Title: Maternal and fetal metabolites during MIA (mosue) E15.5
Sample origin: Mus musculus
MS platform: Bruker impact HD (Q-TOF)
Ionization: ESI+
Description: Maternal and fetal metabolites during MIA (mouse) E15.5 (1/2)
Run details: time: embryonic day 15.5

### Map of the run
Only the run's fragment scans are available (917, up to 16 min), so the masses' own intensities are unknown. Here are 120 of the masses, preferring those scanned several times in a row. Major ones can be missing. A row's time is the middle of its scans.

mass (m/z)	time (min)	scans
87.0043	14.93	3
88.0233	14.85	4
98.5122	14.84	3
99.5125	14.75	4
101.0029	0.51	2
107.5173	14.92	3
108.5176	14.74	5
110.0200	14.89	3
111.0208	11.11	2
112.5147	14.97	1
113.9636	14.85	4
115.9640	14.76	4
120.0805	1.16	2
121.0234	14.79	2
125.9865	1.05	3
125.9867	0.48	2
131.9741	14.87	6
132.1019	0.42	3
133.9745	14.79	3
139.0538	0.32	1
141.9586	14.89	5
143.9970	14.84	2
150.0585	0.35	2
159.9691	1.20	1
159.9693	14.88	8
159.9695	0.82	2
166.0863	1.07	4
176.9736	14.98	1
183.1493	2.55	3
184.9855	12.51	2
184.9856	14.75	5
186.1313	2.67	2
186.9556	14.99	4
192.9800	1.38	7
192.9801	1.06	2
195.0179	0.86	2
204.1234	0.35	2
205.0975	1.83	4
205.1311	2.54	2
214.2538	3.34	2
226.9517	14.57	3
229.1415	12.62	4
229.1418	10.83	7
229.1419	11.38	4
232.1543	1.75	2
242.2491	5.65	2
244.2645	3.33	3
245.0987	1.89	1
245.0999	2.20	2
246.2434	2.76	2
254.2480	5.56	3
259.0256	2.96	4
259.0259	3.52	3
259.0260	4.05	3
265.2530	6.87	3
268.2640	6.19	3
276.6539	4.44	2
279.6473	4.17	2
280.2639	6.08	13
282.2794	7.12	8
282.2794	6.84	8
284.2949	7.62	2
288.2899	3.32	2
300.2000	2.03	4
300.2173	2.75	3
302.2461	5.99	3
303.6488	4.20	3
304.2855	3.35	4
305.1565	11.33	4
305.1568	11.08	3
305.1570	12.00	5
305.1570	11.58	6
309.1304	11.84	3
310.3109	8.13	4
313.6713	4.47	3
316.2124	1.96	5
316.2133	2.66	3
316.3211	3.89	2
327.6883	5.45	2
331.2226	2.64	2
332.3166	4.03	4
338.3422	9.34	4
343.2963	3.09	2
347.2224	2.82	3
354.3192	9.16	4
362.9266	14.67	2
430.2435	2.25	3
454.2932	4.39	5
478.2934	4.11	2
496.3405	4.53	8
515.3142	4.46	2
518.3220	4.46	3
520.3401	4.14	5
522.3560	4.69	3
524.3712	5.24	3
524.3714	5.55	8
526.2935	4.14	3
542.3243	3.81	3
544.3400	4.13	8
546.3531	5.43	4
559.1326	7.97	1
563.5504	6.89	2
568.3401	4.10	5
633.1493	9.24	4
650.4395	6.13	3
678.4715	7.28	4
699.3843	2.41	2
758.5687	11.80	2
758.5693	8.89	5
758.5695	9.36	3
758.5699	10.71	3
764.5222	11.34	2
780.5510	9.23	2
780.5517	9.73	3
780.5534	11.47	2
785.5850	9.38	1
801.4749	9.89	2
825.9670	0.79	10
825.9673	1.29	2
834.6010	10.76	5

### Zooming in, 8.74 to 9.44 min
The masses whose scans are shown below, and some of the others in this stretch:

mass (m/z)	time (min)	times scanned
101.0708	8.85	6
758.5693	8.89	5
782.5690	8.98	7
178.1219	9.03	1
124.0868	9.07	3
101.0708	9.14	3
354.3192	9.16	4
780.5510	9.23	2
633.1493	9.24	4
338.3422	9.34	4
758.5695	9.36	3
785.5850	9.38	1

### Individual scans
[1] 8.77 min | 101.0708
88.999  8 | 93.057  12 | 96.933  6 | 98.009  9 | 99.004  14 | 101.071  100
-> Best ion formula, uncertain: C4H9N2O+. A better scan would help confirm this.

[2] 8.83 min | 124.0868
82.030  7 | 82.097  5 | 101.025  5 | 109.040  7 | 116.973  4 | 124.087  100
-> Best ion formula, uncertain: C6H10N3+.

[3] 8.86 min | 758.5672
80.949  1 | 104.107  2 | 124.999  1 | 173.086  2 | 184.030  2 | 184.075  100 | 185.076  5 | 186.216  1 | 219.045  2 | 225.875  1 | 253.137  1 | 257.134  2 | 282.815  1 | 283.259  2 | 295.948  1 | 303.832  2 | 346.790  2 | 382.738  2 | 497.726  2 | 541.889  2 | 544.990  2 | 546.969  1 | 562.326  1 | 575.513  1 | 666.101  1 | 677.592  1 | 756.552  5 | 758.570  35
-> Composition C42H81NO8P+; not identified further. (p = 1.00) Class: Glycerophospholipids.

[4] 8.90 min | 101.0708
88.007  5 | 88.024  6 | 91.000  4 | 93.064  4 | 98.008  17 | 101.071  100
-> Best ion formula, uncertain: C4H9N2O+.

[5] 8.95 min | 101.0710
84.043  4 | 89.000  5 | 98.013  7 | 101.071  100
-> Best ion formula, uncertain: C4H9N2O+. A better scan would help confirm this.

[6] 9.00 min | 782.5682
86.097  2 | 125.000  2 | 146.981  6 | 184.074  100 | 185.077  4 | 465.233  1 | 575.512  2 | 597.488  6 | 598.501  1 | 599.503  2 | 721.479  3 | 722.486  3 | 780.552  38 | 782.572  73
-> Best ion formula, uncertain: C44H81NO8P+. (p = 0.70) Class: Glycerophospholipids.

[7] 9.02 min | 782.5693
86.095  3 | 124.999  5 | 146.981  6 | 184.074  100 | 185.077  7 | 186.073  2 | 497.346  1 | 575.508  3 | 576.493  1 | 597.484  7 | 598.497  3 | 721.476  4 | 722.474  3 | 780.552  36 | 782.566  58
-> Best ion formula, uncertain: C44H81NO8P+. (p = 0.70)

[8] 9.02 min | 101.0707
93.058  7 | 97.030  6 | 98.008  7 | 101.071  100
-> Best ion formula, uncertain: C4H9N2O+.

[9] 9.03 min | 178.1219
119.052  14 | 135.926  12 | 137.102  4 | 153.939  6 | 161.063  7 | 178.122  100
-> Best ion formula, uncertain: C11H16NO+. A better scan would help confirm this.

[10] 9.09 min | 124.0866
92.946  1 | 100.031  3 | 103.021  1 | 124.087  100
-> C6H10N3+; most likely C6H9N3 as [M+H]+. No structure assigned.

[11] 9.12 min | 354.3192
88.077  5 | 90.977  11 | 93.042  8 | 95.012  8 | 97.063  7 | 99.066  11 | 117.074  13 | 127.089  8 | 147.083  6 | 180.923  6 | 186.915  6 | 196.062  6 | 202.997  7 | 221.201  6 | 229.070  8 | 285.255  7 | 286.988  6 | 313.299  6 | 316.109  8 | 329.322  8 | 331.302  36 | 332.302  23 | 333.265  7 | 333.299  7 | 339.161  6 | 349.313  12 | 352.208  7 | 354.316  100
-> No confident formula. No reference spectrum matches.

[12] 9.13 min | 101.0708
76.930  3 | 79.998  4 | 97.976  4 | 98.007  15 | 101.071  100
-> Best ion formula, uncertain: C4H9N2O+.

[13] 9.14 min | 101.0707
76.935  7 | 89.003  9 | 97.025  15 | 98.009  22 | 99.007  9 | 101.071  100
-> Best ion formula, uncertain: C4H9N2O+.

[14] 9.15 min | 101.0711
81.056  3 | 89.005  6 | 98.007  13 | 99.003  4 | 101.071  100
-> Best ion formula, uncertain: C4H9N2O+. A better scan would help confirm this.

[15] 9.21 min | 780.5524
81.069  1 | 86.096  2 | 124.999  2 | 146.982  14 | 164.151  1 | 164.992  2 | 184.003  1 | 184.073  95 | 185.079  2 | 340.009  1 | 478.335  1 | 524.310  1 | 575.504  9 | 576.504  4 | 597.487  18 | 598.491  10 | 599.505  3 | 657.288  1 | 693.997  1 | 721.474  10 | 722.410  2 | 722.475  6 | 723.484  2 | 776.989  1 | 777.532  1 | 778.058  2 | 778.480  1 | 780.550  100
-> Mass differences fit C3H9N to 721.474. Peaks explained: 722.475 C38H70NNaO8P+, 721.474 C39H71NaO8P+, 146.982 C2H5NaO4P+. Best ion formula, uncertain: C42H80NNaO8P+. (p = 0.62) Class: Glycerophospholipids.

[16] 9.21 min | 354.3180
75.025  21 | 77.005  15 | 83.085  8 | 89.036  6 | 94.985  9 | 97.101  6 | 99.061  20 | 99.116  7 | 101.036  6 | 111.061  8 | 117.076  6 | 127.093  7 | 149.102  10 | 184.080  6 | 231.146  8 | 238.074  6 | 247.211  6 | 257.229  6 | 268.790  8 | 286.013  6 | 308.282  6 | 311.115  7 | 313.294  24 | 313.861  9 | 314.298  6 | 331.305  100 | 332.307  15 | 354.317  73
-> No confident formula. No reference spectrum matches.

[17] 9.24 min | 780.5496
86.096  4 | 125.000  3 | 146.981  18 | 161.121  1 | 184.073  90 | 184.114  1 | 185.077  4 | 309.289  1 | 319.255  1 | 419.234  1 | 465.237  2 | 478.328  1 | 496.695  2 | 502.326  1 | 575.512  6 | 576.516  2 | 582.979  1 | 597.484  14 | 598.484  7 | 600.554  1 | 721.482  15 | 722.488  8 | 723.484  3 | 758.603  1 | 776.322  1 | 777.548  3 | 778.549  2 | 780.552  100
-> Assigned ions: 146.981 C2H5NaO4P+, 86.096 C5H12N+. Best ion formula, uncertain: C42H80NNaO8P+. (p = 0.62) Class: Glycerophospholipids.

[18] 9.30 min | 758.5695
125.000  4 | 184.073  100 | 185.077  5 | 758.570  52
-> Tentatively the lipid PC 34:2 (C42H80NO8P, [M+H]+). (p = 0.54)

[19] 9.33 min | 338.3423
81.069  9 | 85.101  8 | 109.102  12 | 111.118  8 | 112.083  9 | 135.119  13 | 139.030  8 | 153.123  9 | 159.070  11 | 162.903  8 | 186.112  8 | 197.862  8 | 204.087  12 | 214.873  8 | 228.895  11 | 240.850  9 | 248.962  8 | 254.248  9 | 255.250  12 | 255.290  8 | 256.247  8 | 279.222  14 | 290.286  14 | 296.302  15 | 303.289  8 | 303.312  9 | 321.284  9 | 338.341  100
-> Best ion formula, uncertain: C22H44NO+. A better scan would help confirm this.

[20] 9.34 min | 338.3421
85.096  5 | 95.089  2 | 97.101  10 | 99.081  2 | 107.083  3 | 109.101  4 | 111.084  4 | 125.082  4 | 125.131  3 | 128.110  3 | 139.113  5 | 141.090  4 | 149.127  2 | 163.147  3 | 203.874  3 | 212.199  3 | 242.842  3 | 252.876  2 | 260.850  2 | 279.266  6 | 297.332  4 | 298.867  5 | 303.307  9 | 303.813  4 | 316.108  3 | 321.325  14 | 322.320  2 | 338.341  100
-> Composition C22H44NO+; not identified further. A better scan would help confirm this.

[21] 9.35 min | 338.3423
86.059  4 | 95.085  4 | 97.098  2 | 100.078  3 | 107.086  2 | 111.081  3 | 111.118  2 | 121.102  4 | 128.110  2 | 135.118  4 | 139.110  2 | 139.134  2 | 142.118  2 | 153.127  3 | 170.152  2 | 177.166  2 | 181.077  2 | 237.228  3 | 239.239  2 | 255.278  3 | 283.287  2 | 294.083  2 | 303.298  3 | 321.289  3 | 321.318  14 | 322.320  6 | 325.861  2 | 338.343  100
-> Fragment formulas: 111.081 C7H11O+, 95.085 C7H11+, 86.059 C4H8NO+. Best ion formula, uncertain: C22H44NO+.

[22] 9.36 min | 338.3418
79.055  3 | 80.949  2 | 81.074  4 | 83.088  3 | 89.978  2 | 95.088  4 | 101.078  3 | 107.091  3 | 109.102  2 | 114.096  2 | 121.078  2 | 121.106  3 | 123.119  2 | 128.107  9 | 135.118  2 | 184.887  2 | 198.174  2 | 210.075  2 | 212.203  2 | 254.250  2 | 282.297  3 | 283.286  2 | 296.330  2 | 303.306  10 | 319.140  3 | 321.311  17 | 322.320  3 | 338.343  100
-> Mass differences fit C2H2O to 296.330. Composition C22H44NO+; not identified further.

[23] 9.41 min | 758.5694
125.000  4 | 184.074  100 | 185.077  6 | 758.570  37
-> Tentatively the lipid PC 34:2 (C42H80NO8P, [M+H]+). (p = 0.54)

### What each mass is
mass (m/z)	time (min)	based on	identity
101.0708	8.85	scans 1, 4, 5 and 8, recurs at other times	tentatively C4H9N2O+ (perhaps background, or a peak's tail)
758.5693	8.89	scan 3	C42H81NO8P+
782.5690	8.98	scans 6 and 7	tentatively C44H81NO8P+
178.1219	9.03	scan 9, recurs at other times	tentatively C11H16NO+ (perhaps background, or a peak's tail)
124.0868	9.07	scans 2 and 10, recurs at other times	probably C6H9N3 [M+H]+ (perhaps background, or a peak's tail)
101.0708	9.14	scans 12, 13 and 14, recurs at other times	tentatively C4H9N2O+ (perhaps background, or a peak's tail)
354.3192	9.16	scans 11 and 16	no label
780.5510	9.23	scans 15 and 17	tentatively C42H80NNaO8P+
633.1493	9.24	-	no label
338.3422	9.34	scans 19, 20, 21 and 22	tentatively C22H44NO+
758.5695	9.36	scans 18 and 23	tentatively PC 34:2, C42H80NO8P [M+H]+
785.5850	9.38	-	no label